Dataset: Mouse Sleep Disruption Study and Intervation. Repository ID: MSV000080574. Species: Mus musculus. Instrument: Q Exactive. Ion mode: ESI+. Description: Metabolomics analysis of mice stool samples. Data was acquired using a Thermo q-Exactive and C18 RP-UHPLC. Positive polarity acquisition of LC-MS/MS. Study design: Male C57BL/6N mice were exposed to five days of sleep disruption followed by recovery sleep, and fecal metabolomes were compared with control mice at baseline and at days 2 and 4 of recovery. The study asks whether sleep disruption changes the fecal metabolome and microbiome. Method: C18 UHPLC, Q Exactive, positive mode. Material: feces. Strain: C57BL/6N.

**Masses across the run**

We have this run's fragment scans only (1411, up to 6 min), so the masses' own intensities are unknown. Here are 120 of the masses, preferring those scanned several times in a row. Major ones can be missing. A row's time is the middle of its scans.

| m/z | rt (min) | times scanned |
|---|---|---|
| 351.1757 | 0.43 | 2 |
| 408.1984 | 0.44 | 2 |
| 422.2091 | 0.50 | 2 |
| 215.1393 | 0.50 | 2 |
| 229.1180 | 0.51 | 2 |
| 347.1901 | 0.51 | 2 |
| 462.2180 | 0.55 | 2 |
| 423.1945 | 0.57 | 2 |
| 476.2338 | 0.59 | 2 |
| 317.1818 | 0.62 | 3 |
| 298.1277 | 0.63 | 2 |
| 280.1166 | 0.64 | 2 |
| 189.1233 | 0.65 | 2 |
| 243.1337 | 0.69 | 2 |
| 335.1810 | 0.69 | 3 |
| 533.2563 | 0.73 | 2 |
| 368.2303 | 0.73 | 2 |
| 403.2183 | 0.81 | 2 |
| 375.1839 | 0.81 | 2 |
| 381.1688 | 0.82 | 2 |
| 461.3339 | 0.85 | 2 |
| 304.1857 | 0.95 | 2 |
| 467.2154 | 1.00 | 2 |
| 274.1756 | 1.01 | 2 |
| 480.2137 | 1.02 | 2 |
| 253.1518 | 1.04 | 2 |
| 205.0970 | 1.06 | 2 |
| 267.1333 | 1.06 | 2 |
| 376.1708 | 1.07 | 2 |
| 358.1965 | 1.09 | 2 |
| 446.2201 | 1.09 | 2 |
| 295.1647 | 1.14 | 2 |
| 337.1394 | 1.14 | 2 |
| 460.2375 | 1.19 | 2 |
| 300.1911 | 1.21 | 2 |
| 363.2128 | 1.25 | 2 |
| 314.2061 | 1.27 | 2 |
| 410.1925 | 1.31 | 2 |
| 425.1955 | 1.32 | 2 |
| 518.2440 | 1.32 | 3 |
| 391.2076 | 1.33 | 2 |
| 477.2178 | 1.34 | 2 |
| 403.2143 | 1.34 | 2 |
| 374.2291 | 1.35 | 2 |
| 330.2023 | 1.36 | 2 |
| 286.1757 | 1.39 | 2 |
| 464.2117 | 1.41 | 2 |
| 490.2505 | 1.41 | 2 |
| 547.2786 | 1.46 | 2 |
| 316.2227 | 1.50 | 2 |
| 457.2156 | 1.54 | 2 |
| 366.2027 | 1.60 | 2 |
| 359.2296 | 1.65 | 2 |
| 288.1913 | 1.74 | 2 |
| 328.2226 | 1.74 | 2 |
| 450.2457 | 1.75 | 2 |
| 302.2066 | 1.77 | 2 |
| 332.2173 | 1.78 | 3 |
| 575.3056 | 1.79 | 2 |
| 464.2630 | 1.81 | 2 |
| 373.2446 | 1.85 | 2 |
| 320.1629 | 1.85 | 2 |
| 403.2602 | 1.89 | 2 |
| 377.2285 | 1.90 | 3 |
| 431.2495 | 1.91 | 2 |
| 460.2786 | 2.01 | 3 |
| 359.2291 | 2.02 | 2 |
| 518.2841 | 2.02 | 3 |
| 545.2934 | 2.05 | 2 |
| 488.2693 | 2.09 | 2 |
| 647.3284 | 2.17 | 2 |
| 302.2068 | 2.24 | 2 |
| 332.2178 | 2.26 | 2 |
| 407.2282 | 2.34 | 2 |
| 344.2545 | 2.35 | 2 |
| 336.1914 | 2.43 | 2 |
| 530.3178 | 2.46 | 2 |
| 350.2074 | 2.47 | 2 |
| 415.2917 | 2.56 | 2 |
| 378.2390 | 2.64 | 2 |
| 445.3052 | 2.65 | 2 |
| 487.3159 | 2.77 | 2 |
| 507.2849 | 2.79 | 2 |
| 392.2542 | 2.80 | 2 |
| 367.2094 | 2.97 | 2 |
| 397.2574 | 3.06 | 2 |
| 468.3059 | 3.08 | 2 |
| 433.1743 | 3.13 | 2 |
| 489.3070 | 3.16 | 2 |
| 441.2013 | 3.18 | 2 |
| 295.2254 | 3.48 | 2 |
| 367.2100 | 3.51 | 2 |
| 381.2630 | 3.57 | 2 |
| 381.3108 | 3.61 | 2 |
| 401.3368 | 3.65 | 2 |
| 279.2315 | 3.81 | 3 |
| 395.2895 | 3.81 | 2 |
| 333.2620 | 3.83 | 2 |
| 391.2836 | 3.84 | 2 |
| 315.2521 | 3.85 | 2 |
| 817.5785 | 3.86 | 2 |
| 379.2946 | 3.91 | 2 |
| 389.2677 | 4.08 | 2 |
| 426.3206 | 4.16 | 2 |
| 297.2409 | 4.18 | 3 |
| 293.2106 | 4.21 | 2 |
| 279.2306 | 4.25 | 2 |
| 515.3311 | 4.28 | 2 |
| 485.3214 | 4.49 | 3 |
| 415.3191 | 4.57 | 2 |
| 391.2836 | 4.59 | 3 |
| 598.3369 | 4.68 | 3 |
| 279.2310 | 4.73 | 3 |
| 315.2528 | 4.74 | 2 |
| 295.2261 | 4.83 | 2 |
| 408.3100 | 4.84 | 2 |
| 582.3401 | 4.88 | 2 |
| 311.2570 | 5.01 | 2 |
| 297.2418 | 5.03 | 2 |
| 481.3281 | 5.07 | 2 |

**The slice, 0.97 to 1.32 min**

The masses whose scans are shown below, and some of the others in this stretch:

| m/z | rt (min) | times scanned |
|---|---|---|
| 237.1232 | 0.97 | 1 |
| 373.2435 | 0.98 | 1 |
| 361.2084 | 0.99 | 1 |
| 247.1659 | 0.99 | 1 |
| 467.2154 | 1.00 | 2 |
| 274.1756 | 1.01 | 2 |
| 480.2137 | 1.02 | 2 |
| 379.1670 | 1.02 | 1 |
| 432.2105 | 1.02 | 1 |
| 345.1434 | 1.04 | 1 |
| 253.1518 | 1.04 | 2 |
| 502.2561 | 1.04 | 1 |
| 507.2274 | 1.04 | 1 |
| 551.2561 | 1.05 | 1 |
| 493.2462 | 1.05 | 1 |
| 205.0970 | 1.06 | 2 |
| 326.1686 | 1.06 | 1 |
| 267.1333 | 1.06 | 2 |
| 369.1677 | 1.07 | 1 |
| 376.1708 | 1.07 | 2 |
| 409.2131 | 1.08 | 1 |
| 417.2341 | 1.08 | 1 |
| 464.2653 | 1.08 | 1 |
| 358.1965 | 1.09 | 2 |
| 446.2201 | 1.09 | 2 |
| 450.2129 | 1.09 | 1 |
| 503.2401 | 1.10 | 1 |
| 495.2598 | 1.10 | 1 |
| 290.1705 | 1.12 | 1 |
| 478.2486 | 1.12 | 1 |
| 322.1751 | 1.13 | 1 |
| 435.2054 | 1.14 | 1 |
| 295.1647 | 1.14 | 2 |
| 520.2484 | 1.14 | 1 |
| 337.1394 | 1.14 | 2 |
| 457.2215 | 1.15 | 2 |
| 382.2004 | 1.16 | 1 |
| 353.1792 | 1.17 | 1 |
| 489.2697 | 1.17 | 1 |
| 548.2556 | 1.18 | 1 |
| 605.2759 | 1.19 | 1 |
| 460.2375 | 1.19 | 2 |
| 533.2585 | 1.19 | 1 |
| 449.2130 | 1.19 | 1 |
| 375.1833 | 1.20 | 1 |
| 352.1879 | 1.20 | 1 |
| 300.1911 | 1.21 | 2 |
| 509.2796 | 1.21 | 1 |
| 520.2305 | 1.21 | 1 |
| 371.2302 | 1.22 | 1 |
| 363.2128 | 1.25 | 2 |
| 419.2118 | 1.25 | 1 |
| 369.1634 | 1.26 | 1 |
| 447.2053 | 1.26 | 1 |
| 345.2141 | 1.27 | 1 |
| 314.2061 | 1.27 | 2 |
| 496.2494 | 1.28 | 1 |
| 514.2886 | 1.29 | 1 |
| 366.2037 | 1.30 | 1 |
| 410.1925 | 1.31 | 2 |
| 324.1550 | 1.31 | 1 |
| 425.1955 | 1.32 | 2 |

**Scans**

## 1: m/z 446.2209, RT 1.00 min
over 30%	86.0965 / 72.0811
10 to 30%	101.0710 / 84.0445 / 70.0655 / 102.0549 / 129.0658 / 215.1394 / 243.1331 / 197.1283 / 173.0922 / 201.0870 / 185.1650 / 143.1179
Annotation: Low-mass fragments fit 102.0549 C4H8NO2+, 101.0710 C4H9N2O+, 86.0965 C5H12N+, 84.0445 C4H6NO+, 72.0811 C4H10N+, 70.0655 C4H8N+. Often a marker: 86.0965 (leucine or isoleucine immonium), 84.0445 (glutamate or glutamine fragment), 70.0655 (proline immonium); isomers are possible.

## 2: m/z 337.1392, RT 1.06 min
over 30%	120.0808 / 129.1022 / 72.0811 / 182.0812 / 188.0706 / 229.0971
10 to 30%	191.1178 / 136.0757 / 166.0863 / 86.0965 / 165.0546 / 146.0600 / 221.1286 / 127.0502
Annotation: C16H21N2O6+; most likely C16H20N2O6 as [M+H]+. No structure assigned. Confidence 0.87. Likely class: Carboxylic acids and derivatives. A better scan would help confirm this.
Peak assignments:
- 229.0971 = C13H13N2O2+
- 221.1286 = C12H17N2O2+
- 191.1178 = C11H15N2O+
- 188.0706 = C11H10NO2+
- 182.0812 = C9H12NO3+
- 166.0863 = C9H12NO2+
- 165.0546 = C9H9O3+
- 146.0600 = C9H8NO+
- 136.0757 = C8H10NO+
- 127.0502 = C5H7N2O2+
- 86.0965 = C5H12N+
- 72.0811 = C4H10N+

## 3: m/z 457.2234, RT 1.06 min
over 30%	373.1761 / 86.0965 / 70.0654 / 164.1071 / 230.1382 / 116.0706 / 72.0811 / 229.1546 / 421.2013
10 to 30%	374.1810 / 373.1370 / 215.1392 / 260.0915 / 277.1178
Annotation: Mass differences fit 2 H2O to 421.2013. Low-mass fragments fit 116.0706 C5H10NO2+, 86.0965 C5H12N+, 72.0811 C4H10N+, 70.0654 C4H8N+. Often a marker: 86.0965 (leucine or isoleucine immonium), 70.0654 (proline immonium); isomers are possible.

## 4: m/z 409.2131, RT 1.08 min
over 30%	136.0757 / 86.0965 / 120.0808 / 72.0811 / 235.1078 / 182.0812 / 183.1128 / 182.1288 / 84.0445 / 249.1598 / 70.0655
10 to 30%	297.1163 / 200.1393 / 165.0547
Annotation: Formula candidates: C24H29N2O4+, score 0.54. The first would be C24H28N2O4 as [M+H]+. Under C24H29N2O4+: peaks explained: 249.1598 C14H21N2O2+, 235.1078 C12H15N2O3+, 183.1128 C9H15N2O2+, 182.0812 C9H12NO3+, 165.0547 C9H9O3+, 136.0757 C8H10NO+, 86.0965 C5H12N+, 84.0445 C4H6NO+, 72.0811 C4H10N+, 70.0655 C4H8N+.

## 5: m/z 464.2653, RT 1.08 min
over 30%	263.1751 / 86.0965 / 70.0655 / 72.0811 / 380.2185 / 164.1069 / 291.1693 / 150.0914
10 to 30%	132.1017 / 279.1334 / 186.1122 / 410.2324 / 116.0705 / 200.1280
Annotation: Mass differences fit 3 H2O to 410.2324. Low-mass fragments fit 116.0705 C5H10NO2+, 86.0965 C5H12N+, 72.0811 C4H10N+, 70.0655 C4H8N+. Often a marker: 86.0965 (leucine or isoleucine immonium), 70.0655 (proline immonium); isomers are possible.

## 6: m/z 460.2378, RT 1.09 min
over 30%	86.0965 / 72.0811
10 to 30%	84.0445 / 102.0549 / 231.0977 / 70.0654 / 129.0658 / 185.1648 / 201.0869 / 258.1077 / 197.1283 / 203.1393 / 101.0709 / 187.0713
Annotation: C19H34N5O8+; most likely C19H33N5O8 as [M+H]+. No structure assigned. Confidence 0.83.
Peak assignments:
- 258.1077 = C10H16N3O5+
- 231.0977 = C9H15N2O5+
- 203.1393 = C9H19N2O3+
- 201.0869 = C8H13N2O4+
- 197.1283 = C10H17N2O2+
- 187.0713 = C7H11N2O4+
- 185.1648 = C10H21N2O+
- 129.0658 = C5H9N2O2+
- 102.0549 = C4H8NO2+
- 101.0709 = C4H9N2O+
- 86.0965 = C5H12N+
- 84.0445 = C4H6NO+
- 72.0811 = C4H10N+
- 70.0654 = C4H8N+

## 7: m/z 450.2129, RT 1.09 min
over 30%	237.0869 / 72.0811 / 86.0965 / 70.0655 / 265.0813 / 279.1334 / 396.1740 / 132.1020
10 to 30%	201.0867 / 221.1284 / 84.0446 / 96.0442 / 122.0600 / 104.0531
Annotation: Low-mass fragments fit 86.0965 C5H12N+, 84.0446 C4H6NO+, 72.0811 C4H10N+, 70.0655 C4H8N+. Often a marker: 86.0965 (leucine or isoleucine immonium), 84.0446 (glutamate or glutamine fragment), 70.0655 (proline immonium); isomers are possible.

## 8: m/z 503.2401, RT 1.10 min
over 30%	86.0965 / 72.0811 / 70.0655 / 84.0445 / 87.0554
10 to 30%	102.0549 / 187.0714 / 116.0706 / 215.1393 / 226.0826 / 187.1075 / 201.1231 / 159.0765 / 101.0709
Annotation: Low-mass fragments fit 116.0706 C5H10NO2+, 102.0549 C4H8NO2+, 101.0709 C4H9N2O+, 87.0554 C3H7N2O+, 86.0965 C5H12N+, 84.0445 C4H6NO+, 72.0811 C4H10N+, 70.0655 C4H8N+. Often a marker: 86.0965 (leucine or isoleucine immonium), 84.0445 (glutamate or glutamine fragment), 70.0655 (proline immonium); isomers are possible.

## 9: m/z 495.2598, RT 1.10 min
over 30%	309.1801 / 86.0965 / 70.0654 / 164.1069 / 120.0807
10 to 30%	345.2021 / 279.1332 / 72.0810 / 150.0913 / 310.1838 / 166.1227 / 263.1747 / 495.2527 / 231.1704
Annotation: Low-mass fragments fit 86.0965 C5H12N+, 72.0810 C4H10N+, 70.0654 C4H8N+. Often a marker: 86.0965 (leucine or isoleucine immonium), 70.0654 (proline immonium); isomers are possible.

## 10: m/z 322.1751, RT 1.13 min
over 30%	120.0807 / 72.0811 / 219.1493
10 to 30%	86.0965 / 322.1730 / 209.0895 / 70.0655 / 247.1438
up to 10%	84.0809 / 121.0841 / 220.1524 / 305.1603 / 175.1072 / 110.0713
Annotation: C14H25N3NaO4+; most likely C14H25N3O4 as [M+Na]+. No structure assigned. This ion alone may not settle the call. Confidence 0.85.
Peak assignments:
- 322.1730 = C14H25N3NaO4+ precursor
- 247.1438 = C14H19N2O2+
- 219.1493 = C13H19N2O+
- 209.0895 = C8H14N2NaO3+
- 175.1072 = C7H15N2O3+
- 110.0713 = C5H8N3+
- 86.0965 = C5H12N+
- 84.0809 = C5H10N+
- 72.0811 = C4H10N+
- 70.0655 = C4H8N+

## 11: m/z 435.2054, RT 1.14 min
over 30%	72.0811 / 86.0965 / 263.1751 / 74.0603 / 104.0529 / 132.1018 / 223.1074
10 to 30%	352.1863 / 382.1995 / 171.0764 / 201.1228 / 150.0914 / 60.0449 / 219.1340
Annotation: C17H31N4O9+; most likely C17H30N4O9 as [M+H]+. No structure assigned. A better scan would help confirm this. Confidence 0.80.
Peak assignments:
- 263.1751 = C15H23N2O2+
- 223.1074 = C11H15N2O3+
- 219.1340 = C9H19N2O4+
- 201.1228 = C9H17N2O3+
- 171.0764 = C7H11N2O3+
- 150.0914 = C9H12NO+
- 132.1018 = C6H14NO2+
- 86.0965 = C5H12N+
- 74.0603 = C3H8NO+
- 72.0811 = C4H10N+
- 60.0449 = C2H6NO+

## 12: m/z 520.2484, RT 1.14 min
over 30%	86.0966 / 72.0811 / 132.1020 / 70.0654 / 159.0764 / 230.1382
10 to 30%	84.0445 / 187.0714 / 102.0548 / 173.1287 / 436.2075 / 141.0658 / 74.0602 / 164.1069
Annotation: Low-mass fragments fit 102.0548 C4H8NO2+, 86.0966 C5H12N+, 84.0445 C4H6NO+, 74.0602 C3H8NO+, 72.0811 C4H10N+, 70.0654 C4H8N+. Often a marker: 86.0966 (leucine or isoleucine immonium), 84.0445 (glutamate or glutamine fragment), 70.0654 (proline immonium); isomers are possible.

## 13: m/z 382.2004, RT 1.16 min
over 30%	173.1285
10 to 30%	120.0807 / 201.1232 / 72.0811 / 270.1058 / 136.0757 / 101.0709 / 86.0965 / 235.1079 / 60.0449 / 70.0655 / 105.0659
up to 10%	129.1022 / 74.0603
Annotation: Low-mass fragments fit 101.0709 C4H9N2O+, 86.0965 C5H12N+, 74.0603 C3H8NO+, 72.0811 C4H10N+, 70.0655 C4H8N+, 60.0449 C2H6NO+.

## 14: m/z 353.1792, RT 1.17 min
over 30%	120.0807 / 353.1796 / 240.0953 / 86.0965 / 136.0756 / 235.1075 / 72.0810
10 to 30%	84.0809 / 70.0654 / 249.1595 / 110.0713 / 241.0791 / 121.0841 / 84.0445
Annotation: Tentative composition C14H26N4NaO5+. This ion alone may not settle the call. Confidence 0.67.
Peak assignments:
- 353.1796 = C14H26N4NaO5+ precursor
- 241.0791 = C8H14N2NaO5+
- 240.0953 = C8H15N3NaO4+
- 235.1075 = C12H15N2O3+
- 136.0756 = C8H10NO+
- 110.0713 = C5H8N3+
- 86.0965 = C5H12N+
- 84.0809 = C5H10N+
- 84.0445 = C4H6NO+
- 72.0810 = C4H10N+
- 70.0654 = C4H8N+

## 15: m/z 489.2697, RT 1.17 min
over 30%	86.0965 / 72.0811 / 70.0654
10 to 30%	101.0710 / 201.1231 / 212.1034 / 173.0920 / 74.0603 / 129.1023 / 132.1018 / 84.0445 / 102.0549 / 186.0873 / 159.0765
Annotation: Tentative composition C20H37N6O8+. A better scan would help confirm this. Confidence 0.70.
Peak assignments:
- 212.1034 = C9H14N3O3+
- 201.1231 = C9H17N2O3+
- 186.0873 = C7H12N3O3+
- 173.0920 = C7H13N2O3+
- 159.0765 = C6H11N2O3+
- 132.1018 = C6H14NO2+
- 102.0549 = C4H8NO2+
- 101.0710 = C4H9N2O+
- 86.0965 = C5H12N+
- 84.0445 = C4H6NO+
- 74.0603 = C3H8NO+
- 72.0811 = C4H10N+
- 70.0654 = C4H8N+

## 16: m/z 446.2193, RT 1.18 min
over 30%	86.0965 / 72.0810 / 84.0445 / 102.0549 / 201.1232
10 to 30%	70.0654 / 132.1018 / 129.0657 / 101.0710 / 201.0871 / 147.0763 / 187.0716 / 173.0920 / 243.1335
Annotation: Low-mass fragments fit 102.0549 C4H8NO2+, 101.0710 C4H9N2O+, 86.0965 C5H12N+, 84.0445 C4H6NO+, 72.0810 C4H10N+, 70.0654 C4H8N+. Often a marker: 86.0965 (leucine or isoleucine immonium), 84.0445 (glutamate or glutamine fragment), 70.0654 (proline immonium); isomers are possible.

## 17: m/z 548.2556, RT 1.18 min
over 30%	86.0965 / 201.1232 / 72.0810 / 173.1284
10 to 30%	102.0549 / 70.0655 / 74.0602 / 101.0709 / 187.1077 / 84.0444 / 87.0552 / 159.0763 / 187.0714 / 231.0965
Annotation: C22H38N5O11+; most likely C22H37N5O11 as [M+H]+. No structure assigned. Confidence 0.91. Likely class: Polypeptides. A better scan would help confirm this.
Peak assignments:
- 231.0965 = C9H15N2O5+
- 201.1232 = C9H17N2O3+
- 187.1077 = C8H15N2O3+
- 187.0714 = C7H11N2O4+
- 173.1284 = C8H17N2O2+
- 159.0763 = C6H11N2O3+
- 102.0549 = C4H8NO2+
- 101.0709 = C4H9N2O+
- 87.0552 = C3H7N2O+
- 86.0965 = C5H12N+
- 84.0444 = C4H6NO+
- 74.0602 = C3H8NO+
- 72.0810 = C4H10N+
- 70.0655 = C4H8N+

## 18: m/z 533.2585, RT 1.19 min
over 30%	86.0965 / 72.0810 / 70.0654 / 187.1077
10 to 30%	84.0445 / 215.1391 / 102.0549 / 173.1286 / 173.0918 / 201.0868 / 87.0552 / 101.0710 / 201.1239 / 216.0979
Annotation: Tentatively H-Thr-Phe-OH, CC(O)C(N)C(=O)NC(Cc1ccccc1)C(=O)O or a related isomer (C13H18N2O4, [2M+H]+). This ion alone may not settle the call. Confidence 0.51.
Peak assignments:
- 216.0979 = C8H14N3O4+
- 215.1391 = C10H19N2O3+
- 201.1239 = C9H17N2O3+
- 201.0868 = C8H13N2O4+
- 187.1077 = C8H15N2O3+
- 173.1286 = C8H17N2O2+
- 173.0918 = C7H13N2O3+
- 102.0549 = C4H8NO2+
- 101.0710 = C4H9N2O+
- 87.0552 = C3H7N2O+
- 86.0965 = C5H12N+
- 84.0445 = C4H6NO+
- 72.0810 = C4H10N+
- 70.0654 = C4H8N+

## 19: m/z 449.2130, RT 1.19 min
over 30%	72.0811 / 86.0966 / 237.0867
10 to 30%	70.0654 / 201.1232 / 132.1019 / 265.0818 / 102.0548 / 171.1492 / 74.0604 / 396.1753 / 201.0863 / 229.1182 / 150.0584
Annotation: Low-mass fragments fit 102.0548 C4H8NO2+, 86.0966 C5H12N+, 74.0604 C3H8NO+, 72.0811 C4H10N+, 70.0654 C4H8N+. Often a marker: 86.0966 (leucine or isoleucine immonium), 70.0654 (proline immonium); isomers are possible.

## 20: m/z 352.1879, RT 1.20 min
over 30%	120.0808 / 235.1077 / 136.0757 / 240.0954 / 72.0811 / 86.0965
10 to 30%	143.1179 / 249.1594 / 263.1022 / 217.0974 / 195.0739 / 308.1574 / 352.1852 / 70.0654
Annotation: Tentatively Ser-Val-Phe, CC(C)C(NC(=O)C(N)CO)C(=O)NC(Cc1ccccc1)C(=O)O or a related isomer (C17H25N3O5, [M+H]+). Confidence 0.51.
Peak assignments:
- 352.1852 = C17H26N3O5+ precursor
- 263.1022 = C13H15N2O4+ (C4H11NO lost)
- 249.1594 = C14H21N2O2+
- 235.1077 = C12H15N2O3+
- 217.0974 = C12H13N2O2+
- 143.1179 = C7H15N2O+
- 136.0757 = C8H10NO+
- 86.0965 = C5H12N+
- 72.0811 = C4H10N+
- 70.0654 = C4H8N+

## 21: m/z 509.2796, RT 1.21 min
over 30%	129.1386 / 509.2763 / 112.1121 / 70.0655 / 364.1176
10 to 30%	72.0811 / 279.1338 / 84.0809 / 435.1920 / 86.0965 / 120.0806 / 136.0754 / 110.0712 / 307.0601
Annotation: Tentative composition C28H37N4O5+. A better scan would help confirm this. Confidence 0.66.
Peak assignments:
- 509.2763 = C28H37N4O5+ precursor
- 435.1920 = C25H27N2O5+ (C3H10N2 lost)
- 364.1176 = C21H18NO5+
- 307.0601 = C18H11O5+
- 279.1338 = C14H19N2O4+
- 136.0754 = C8H10NO+
- 129.1386 = C7H17N2+
- 112.1121 = C7H14N+
- 110.0712 = C5H8N3+
- 86.0965 = C5H12N+
- 84.0809 = C5H10N+
- 72.0811 = C4H10N+
- 70.0655 = C4H8N+

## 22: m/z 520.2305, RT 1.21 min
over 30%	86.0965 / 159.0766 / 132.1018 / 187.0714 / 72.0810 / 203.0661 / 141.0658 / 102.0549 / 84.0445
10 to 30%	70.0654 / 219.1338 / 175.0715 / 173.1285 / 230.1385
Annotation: Low-mass fragments fit 102.0549 C4H8NO2+, 86.0965 C5H12N+, 84.0445 C4H6NO+, 72.0810 C4H10N+, 70.0654 C4H8N+. Often a marker: 86.0965 (leucine or isoleucine immonium), 84.0445 (glutamate or glutamine fragment), 70.0654 (proline immonium); isomers are possible.

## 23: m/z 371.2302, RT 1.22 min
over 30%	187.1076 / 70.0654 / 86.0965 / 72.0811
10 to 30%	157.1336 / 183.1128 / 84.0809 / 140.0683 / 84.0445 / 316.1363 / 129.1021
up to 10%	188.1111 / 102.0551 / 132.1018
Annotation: Tentative composition C17H31N4O5+. Confidence 0.59.
Peak assignments:
- 187.1076 = C8H15N2O3+
- 183.1128 = C9H15N2O2+
- 157.1336 = C8H17N2O+
- 132.1018 = C6H14NO2+
- 102.0551 = C4H8NO2+
- 86.0965 = C5H12N+
- 84.0809 = C5H10N+
- 84.0445 = C4H6NO+
- 72.0811 = C4H10N+
- 70.0654 = C4H8N+

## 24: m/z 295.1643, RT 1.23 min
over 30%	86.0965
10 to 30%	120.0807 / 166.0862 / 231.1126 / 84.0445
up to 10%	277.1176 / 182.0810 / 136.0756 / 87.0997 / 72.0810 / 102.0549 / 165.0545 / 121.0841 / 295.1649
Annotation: Tentatively H-Leu-Tyr-OH, CC(C)CC(N)C(=O)NC(Cc1ccc(O)cc1)C(=O)O or a related isomer (C15H22N2O4, [M+H]+). Confidence 0.55. Likely class: Carboxylic acids and derivatives.
Peak assignments:
- 295.1649 = C15H23N2O4+ precursor
- 231.1126 = C13H15N2O2+
- 182.0810 = C9H12NO3+
- 166.0862 = C9H12NO2+
- 136.0756 = C8H10NO+
- 86.0965 = C5H12N+
- 84.0445 = C4H6NO+
- 72.0810 = C4H10N+

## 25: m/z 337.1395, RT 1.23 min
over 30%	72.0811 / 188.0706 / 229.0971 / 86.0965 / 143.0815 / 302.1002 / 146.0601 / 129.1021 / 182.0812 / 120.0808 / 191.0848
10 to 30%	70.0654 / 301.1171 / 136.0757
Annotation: Mass differences fit 2 H2O to 301.1171. Formula candidates: C16H21N2O6+, score 0.65. The first would be C16H20N2O6 as [M+H]+. Under C16H21N2O6+: peaks explained: 302.1002 C16H16NO5+, 301.1171 C16H17N2O4+, 229.0971 C13H13N2O2+, 191.0848 C15H11+, 188.0706 C11H10NO2+, 182.0812 C9H12NO3+, 146.0601 C9H8NO+, 143.0815 C6H11N2O2+, 136.0757 C8H10NO+, 86.0965 C5H12N+, 72.0811 C4H10N+, 70.0654 C4H8N+.

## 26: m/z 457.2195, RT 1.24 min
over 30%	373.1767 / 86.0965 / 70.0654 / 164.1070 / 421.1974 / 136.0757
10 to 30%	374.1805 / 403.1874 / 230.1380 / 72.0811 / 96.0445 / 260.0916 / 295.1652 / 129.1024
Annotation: C21H33N2O9+; most likely C21H32N2O9 as [M+H]+. No structure assigned. A better scan would help confirm this. Confidence 0.74.
Peak assignments:
- 421.1974 = C21H29N2O7+ (2 H2O lost)
- 403.1874 = C21H27N2O6+ (3 H2O lost)
- 373.1767 = C20H25N2O5+
- 295.1652 = C15H23N2O4+
- 230.1380 = C11H20NO4+
- 164.1070 = C10H14NO+
- 136.0757 = C8H10NO+
- 96.0445 = C5H6NO+
- 86.0965 = C5H12N+
- 72.0811 = C4H10N+
- 70.0654 = C4H8N+

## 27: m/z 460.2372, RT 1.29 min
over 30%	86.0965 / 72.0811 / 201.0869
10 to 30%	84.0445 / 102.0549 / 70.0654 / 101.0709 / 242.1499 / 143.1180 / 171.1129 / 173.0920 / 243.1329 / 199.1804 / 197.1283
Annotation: C19H34N5O8+; most likely C19H33N5O8 as [M+H]+. No structure assigned. Confidence 0.85.
Peak assignments:
- 243.1329 = C11H19N2O4+
- 242.1499 = C11H20N3O3+
- 201.0869 = C8H13N2O4+
- 199.1804 = C11H23N2O+
- 197.1283 = C10H17N2O2+
- 173.0920 = C7H13N2O3+
- 171.1129 = C8H15N2O2+
- 143.1180 = C7H15N2O+
- 102.0549 = C4H8NO2+
- 101.0709 = C4H9N2O+
- 86.0965 = C5H12N+
- 84.0445 = C4H6NO+
- 72.0811 = C4H10N+
- 70.0654 = C4H8N+

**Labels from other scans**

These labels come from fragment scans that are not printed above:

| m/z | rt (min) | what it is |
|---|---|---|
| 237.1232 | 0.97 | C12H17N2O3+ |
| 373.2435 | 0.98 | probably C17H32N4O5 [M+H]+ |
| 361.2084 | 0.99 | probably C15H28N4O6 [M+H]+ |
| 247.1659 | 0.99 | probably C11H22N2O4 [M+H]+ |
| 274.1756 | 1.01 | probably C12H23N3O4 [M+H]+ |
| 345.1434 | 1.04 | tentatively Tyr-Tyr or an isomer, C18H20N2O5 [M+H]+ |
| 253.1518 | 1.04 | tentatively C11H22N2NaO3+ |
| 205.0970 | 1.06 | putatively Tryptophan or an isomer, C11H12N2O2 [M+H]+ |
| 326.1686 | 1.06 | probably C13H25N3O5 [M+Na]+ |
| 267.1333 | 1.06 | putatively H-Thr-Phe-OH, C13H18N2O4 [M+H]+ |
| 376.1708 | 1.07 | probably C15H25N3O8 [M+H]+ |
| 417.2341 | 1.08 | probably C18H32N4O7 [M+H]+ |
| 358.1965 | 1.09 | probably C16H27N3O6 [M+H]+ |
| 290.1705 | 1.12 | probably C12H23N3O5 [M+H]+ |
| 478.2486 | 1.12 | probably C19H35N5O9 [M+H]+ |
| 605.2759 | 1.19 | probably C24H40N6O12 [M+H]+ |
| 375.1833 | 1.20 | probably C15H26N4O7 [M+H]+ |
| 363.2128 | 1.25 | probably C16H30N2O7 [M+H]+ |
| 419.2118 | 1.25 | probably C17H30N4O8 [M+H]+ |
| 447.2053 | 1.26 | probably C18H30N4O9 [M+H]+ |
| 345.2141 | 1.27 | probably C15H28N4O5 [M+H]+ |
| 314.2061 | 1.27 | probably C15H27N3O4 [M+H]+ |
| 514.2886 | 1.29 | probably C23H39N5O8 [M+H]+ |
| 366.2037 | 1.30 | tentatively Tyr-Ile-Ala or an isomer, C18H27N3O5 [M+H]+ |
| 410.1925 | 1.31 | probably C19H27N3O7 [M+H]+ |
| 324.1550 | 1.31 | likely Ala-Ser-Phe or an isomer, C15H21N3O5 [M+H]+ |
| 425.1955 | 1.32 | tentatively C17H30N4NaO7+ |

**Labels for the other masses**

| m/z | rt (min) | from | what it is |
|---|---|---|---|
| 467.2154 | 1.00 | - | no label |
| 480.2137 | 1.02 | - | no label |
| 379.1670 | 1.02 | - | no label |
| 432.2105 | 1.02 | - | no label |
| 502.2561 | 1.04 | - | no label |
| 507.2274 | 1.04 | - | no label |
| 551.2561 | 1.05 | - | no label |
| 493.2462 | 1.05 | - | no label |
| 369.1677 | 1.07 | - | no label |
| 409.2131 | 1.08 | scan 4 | no label |
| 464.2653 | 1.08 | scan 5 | no label |
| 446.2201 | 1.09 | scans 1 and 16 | no label |
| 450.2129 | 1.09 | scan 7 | no label |
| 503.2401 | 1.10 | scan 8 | no label |
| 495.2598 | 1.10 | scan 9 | no label |
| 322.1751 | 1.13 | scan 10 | probably C14H25N3O4 [M+Na]+ |
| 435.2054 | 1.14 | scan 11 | probably C17H30N4O9 [M+H]+ |
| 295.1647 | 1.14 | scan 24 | tentatively H-Leu-Tyr-OH or an isomer, C15H22N2O4 [M+H]+ |
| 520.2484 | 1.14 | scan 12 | no label |
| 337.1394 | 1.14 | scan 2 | probably C16H20N2O6 [M+H]+ |
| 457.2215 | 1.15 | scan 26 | probably C21H32N2O9 [M+H]+ |
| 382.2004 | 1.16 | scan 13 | no label |
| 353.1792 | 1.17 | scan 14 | tentatively C14H26N4NaO5+ |
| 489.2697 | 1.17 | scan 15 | tentatively C20H37N6O8+ |
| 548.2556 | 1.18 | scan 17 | probably C22H37N5O11 [M+H]+ |
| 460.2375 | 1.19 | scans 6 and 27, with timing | probably [M+H-H2O]+ of the molecule that gives 478.2486 (C19H35N5O9) |
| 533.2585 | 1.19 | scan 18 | tentatively H-Thr-Phe-OH or an isomer, C13H18N2O4 [2M+H]+ |
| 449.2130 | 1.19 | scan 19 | no label |
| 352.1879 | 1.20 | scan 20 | tentatively Ser-Val-Phe or an isomer, C17H25N3O5 [M+H]+ |
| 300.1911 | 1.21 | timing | probably [M+H]+ of the molecule that gives 322.1751 (C14H25N3O4) |
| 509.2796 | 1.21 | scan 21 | tentatively C28H37N4O5+ |
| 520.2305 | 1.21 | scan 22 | no label |
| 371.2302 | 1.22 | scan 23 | tentatively C17H31N4O5+ |
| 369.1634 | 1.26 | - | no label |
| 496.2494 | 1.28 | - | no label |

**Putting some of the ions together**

- At 1.12 min, 2 masses probably come from one molecule, C19H35N5O9: 478.2486 [M+H]+ and 460.2375 [M+H-H2O]+.
- At 1.13 min, 2 masses probably come from one molecule, C14H25N3O4: 322.1751 [M+Na]+ and 300.1911 [M+H]+.